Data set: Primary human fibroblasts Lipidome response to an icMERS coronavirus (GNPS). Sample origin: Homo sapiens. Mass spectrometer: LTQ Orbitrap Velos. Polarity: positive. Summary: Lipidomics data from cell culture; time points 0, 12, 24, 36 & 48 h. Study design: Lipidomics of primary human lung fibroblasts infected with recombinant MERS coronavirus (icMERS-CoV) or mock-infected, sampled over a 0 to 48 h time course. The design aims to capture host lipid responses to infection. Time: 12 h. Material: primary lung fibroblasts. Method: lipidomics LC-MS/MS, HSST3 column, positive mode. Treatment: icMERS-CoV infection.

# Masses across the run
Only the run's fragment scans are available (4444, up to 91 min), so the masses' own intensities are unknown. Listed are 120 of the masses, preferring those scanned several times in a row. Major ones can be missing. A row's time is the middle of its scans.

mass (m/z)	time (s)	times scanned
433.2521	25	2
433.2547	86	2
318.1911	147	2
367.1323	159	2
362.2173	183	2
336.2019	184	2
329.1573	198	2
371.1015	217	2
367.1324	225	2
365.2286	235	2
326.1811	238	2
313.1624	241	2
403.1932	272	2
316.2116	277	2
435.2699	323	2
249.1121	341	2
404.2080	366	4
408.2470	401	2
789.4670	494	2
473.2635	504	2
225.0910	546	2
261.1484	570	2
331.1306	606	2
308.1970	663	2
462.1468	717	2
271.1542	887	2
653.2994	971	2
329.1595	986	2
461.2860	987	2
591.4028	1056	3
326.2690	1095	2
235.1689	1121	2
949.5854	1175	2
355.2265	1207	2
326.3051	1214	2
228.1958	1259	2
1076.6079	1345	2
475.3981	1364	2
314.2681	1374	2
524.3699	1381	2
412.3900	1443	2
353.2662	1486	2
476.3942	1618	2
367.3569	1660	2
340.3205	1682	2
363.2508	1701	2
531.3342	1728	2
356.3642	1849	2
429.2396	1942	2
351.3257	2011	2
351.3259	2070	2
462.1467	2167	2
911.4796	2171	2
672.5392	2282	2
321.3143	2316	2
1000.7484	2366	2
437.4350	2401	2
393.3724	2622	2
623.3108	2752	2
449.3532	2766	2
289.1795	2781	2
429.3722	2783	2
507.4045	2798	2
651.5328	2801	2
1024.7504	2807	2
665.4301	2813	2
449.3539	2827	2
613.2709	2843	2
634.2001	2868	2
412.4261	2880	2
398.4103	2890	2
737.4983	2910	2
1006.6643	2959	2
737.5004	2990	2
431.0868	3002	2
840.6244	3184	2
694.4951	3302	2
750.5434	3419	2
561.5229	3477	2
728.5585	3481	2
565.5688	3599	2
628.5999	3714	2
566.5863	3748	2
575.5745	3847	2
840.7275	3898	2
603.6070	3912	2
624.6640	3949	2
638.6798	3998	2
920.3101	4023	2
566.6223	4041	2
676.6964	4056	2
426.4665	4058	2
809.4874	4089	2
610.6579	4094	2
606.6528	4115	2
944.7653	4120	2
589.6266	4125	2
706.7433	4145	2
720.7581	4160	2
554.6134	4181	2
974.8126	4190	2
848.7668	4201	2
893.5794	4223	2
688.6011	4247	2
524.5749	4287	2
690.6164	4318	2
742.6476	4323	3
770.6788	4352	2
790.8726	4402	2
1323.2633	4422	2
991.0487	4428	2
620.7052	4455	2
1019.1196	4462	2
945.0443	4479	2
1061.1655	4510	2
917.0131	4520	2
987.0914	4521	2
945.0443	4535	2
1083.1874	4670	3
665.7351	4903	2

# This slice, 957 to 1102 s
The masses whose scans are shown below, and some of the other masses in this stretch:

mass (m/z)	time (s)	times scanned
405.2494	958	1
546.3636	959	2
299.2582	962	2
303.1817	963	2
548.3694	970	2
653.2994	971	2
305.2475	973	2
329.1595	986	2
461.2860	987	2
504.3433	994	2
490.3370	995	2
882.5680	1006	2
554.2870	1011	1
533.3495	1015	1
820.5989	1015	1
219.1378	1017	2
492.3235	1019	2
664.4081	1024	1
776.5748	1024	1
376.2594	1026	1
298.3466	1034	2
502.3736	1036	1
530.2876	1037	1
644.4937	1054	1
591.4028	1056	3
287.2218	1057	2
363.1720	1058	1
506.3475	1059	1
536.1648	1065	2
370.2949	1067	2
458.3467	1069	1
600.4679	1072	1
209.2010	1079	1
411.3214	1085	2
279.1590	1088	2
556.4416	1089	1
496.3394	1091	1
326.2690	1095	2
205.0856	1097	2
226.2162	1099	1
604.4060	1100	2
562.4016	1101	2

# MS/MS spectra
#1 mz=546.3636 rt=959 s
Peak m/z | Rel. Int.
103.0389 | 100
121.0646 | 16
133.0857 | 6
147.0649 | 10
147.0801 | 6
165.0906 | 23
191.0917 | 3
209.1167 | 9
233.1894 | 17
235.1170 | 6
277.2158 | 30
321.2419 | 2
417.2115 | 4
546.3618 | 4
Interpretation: C28H52NO9+; most likely C28H48O9 as [M+NH4]+. No structure assigned. Likely class: Benzene and substituted derivatives.
Peaks: 103.0389 = C4H7O3+ | 121.0646 = C8H9O+ | 133.0857 = C6H13O3+ | 147.0649 = C6H11O4+ | 147.0801 = C10H11O+ | 165.0906 = C10H13O2+ | 209.1167 = C12H17O3+ | 233.1894 = C16H25O+ | 235.1170 = C10H19O6+ | 277.2158 = C18H29O2+ | 417.2115 = C20H33O9+ | 546.3618 = C28H52NO9+ precursor
Candidates for C28H48O9 [M+NH4]+, with the chance of each: CC(C)(C)CC(C)(C)c1ccc(OCCOCCOCCOCCOCCOCCOCC(=O)O)cc1 (in silico) (21%) | none of these (79%)

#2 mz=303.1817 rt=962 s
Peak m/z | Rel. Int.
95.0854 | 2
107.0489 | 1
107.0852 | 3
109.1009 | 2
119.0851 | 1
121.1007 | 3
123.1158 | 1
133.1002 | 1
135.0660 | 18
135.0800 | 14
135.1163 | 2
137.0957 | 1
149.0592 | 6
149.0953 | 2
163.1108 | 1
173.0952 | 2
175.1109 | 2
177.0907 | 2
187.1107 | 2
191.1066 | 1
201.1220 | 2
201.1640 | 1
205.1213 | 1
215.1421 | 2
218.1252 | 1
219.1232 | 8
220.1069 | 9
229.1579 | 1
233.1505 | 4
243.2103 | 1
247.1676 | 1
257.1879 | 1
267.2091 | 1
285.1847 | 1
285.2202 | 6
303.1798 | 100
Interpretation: By mass alone: 135.1163 C10H15+, 133.1002 C10H13+, 121.1007 C9H13+, 119.0851 C9H11+, 109.1009 C8H13+, 107.0852 C8H11+, 95.0854 C7H11+. Formula candidates: C16H23N4O2+, score 0.31. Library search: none.

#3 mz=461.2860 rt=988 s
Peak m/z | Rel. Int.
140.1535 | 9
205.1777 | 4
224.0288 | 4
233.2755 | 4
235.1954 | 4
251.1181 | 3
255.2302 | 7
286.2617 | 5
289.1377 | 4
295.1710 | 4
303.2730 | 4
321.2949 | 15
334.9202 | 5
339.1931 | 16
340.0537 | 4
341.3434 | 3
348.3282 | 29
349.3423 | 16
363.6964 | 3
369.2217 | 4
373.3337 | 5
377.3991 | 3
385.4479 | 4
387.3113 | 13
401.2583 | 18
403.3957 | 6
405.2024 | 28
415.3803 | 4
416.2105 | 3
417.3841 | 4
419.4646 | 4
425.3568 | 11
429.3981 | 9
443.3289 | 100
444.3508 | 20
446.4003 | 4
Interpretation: Best ion formula, uncertain: C25H42NaO6+. Much of the strong signal is not assigned to this ion.

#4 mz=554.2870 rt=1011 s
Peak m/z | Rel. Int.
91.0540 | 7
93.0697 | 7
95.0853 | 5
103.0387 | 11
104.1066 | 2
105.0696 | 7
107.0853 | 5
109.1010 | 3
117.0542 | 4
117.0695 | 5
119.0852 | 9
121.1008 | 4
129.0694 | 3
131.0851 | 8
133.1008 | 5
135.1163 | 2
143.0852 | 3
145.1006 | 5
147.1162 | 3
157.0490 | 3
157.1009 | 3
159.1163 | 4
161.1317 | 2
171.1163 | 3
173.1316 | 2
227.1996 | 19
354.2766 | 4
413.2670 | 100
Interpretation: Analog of LPE 22:6; mass difference +27.9949, +CO. 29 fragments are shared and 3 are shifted. So [M+H]+ of C28H44NO8P. Treat the relationship as a lead only.
Peaks: 91.0540 = C7H7+ | 93.0697 = C7H9+ | 95.0853 = C7H11+ | 105.0696 = C8H9+ | 107.0853 = C8H11+ | 109.1010 = C8H13+ | 117.0695 = C9H9+ | 119.0852 = C9H11+ | 121.1008 = C9H13+ | 129.0694 = C10H9+ | 131.0851 = C10H11+ | 133.1008 = C10H13+ | 135.1163 = C10H15+ | 143.0852 = C11H11+ | 145.1006 = C11H13+ | 147.1162 = C11H15+ | 157.0490 = C7H9O4+ | 157.1009 = C12H13+ | 159.1163 = C12H15+ | 161.1317 = C12H17+ | 171.1163 = C13H15+ | 173.1316 = C13H17+ | 413.2670 = C26H37O4+

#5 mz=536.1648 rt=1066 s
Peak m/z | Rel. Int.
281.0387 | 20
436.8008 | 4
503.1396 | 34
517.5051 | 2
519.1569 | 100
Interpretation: Reads as siloxane background ion. This scan alone may not settle the call.

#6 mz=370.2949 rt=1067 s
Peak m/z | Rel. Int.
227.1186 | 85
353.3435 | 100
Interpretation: Composition C21H40NO4+; not identified further. This scan alone may not settle the call. Much of the strong signal is not assigned to this ion.

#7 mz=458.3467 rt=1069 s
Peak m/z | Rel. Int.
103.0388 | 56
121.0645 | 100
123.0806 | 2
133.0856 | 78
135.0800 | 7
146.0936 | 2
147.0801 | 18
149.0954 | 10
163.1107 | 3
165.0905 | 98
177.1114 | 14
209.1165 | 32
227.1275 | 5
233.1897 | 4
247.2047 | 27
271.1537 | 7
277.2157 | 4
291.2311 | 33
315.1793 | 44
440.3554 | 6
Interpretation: Tentatively CCCCCCC(C)(C)c1ccc(OCCOCCOCCOCCOCCO)cc1 or a related isomer (C25H44O6, [M+NH4]+). Likely class: Benzene and substituted derivatives.
Peaks: 103.0388 = C4H7O3+ | 121.0645 = C8H9O+ | 135.0800 = C9H11O+ | 147.0801 = C10H11O+ | 149.0954 = C10H13O+ | 165.0905 = C10H13O2+ | 209.1165 = C12H17O3+ | 227.1275 = C12H19O4+ | 247.2047 = C17H27O+ | 271.1537 = C14H23O5+ | 315.1793 = C16H27O6+
Candidates for C25H44O6 [M+NH4]+, with the chance of each: CCCCCCC(C)(C)c1ccc(OCCOCCOCCOCCOCCO)cc1 (22%) | CCCCCCCCCc1ccc(OCCOCCOCCOCCOCCO)cc1 (16%) | none of these (62%)

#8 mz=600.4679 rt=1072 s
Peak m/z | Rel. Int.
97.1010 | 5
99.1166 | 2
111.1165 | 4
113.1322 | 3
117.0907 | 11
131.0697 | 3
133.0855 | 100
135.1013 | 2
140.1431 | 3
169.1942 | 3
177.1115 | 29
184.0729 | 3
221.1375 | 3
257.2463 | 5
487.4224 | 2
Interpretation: Tentatively Polidocanol, CCCCCCCCCCCCOCCOCCOCCOCCOCCOCCOCCOCCOCCO or a related isomer (C30H62O10, [M+NH4]+). Likely class: Organooxygen compounds.
Peaks: 97.1010 = C7H13+ | 117.0907 = C6H13O2+ | 133.0855 = C6H13O3+ | 177.1115 = C8H17O4+ | 257.2463 = C16H33O2+

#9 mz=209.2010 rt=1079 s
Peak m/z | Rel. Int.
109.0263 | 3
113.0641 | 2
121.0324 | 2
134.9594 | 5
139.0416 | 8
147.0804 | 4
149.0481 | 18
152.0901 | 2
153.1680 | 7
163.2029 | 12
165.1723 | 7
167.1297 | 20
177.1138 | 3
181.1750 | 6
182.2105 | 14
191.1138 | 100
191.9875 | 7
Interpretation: Composition C13H25N2+; not identified further. This scan alone may not settle the call. Much of the strong signal is not assigned to this ion.

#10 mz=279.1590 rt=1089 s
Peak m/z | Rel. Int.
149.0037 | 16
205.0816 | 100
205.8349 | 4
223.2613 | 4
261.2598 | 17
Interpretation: Composition C16H23O4+; not identified further. This scan alone may not settle the call. Much of the strong signal is not assigned to this ion.

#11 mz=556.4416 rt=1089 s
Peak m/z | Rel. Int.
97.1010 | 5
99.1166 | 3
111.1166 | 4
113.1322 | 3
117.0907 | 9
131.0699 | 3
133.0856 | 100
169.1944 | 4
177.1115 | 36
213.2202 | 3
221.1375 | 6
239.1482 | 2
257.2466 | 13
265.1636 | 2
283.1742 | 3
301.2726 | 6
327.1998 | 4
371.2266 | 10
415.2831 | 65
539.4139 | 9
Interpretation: Likely Octaethylene glycol monododecyl ether, CCCCCCCCCCCCOCCOCCOCCOCCOCCOCCOCCOCCO or a close isomer (C28H58O9, [M+NH4]+). Likely class: Organooxygen compounds.
Peaks: 97.1010 = C7H13+ | 111.1166 = C8H15+ | 117.0907 = C6H13O2+ | 133.0856 = C6H13O3+ | 169.1944 = C12H25+ | 177.1115 = C8H17O4+ | 221.1375 = C10H21O5+ | 257.2466 = C16H33O2+ | 301.2726 = C18H37O3+ | 371.2266 = C16H35O9+ | 539.4139 = C28H59O9+ (NH3 lost)

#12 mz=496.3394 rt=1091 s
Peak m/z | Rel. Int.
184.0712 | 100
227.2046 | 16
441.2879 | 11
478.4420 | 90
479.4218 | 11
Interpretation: Best ion formula, uncertain: C24H51NO7P+. Much of the strong signal is not assigned to this ion.

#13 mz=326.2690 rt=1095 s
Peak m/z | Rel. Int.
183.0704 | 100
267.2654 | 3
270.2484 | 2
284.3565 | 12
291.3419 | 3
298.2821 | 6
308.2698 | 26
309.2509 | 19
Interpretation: Best ion formula, uncertain: C19H36NO3+. This scan alone may not settle the call. Much of the strong signal is not assigned to this ion.

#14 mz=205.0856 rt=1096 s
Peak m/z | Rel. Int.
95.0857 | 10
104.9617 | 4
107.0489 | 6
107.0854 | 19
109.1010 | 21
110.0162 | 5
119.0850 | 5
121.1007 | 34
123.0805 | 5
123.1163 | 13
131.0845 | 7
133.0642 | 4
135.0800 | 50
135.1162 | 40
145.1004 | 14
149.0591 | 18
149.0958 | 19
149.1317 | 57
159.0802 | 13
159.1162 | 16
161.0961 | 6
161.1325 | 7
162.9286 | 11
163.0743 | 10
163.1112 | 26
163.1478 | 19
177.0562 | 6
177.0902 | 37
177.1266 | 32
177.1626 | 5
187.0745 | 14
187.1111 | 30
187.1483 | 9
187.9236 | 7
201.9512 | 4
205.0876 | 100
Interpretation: Best ion formula, uncertain: C12H13O3+.

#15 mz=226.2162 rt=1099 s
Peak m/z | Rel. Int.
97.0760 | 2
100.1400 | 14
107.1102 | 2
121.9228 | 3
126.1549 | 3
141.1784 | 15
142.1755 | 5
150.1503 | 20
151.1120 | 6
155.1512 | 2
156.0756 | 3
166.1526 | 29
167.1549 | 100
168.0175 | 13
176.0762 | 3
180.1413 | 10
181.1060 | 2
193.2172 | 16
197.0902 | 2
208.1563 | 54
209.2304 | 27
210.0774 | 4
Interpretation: Best ion formula, uncertain: C14H28NO+. This scan alone may not settle the call. Much of the strong signal is not assigned to this ion.

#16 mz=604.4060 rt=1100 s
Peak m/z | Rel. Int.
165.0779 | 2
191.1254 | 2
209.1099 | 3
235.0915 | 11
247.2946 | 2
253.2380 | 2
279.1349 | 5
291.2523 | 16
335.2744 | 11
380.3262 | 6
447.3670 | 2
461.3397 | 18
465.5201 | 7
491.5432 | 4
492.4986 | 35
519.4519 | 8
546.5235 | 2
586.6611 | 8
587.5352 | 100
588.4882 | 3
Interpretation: Best ion formula, uncertain: C31H58NO10+. This scan alone may not settle the call. Much of the strong signal is not assigned to this ion.

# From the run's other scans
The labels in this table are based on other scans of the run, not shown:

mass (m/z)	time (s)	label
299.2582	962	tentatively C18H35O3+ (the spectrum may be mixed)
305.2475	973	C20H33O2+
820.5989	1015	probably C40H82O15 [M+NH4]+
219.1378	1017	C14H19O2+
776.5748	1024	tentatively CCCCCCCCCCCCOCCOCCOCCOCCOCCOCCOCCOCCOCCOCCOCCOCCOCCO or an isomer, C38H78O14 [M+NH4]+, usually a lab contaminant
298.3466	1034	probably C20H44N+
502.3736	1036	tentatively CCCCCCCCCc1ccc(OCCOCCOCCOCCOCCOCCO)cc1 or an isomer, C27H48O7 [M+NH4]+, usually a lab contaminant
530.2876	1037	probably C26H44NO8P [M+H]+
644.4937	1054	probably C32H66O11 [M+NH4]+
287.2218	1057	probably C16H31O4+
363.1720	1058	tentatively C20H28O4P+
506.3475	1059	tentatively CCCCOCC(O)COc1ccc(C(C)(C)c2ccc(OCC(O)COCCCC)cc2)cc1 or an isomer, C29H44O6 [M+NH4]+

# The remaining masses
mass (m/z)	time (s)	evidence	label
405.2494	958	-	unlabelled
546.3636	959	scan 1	probably C28H48O9 [M+NH4]+, in a PEG-type series, so probably a contaminant
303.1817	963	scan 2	unlabelled
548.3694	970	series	probably a PEG-type polymer or detergent, one of a series 44.026 Da apart in neutral mass
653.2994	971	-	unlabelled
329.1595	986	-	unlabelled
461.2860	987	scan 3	tentatively C25H42NaO6+ (the spectrum may be mixed)
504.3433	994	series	probably a PEG-type polymer or detergent, one of a series 44.026 Da apart in neutral mass
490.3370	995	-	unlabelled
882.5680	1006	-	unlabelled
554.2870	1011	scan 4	probably C28H44NO8P [M+H]+
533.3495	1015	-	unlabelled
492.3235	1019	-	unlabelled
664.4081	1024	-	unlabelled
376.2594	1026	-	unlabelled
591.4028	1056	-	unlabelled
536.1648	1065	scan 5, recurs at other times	probably a siloxane background ion (perhaps background, or a peak's tail)
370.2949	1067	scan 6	probably C21H40NO4+ (the spectrum may be mixed)
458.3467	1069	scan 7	tentatively CCCCCCC(C)(C)c1ccc(OCCOCCOCCOCCOCCO)cc1 or an isomer, C25H44O6 [M+NH4]+, usually a lab contaminant
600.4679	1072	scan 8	tentatively Polidocanol or an isomer, C30H62O10 [M+NH4]+, usually a lab contaminant
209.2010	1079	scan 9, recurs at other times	probably C13H25N2+ (the spectrum may be mixed) (perhaps background, or a peak's tail)
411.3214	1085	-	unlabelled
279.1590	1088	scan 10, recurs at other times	probably C16H23O4+ (the spectrum may be mixed) (perhaps background, or a peak's tail)
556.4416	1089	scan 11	likely Octaethylene glycol monododecyl ether or an isomer, C28H58O9 [M+NH4]+, usually a lab contaminant
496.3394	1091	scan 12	tentatively C24H51NO7P+ (the spectrum may be mixed)
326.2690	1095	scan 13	tentatively C19H36NO3+ (the spectrum may be mixed)
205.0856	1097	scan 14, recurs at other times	tentatively C12H13O3+ (perhaps background, or a peak's tail)
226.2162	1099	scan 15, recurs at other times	tentatively C14H28NO+ (the spectrum may be mixed) (perhaps background, or a peak's tail)
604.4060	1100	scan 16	tentatively C31H58NO10+ (the spectrum may be mixed)
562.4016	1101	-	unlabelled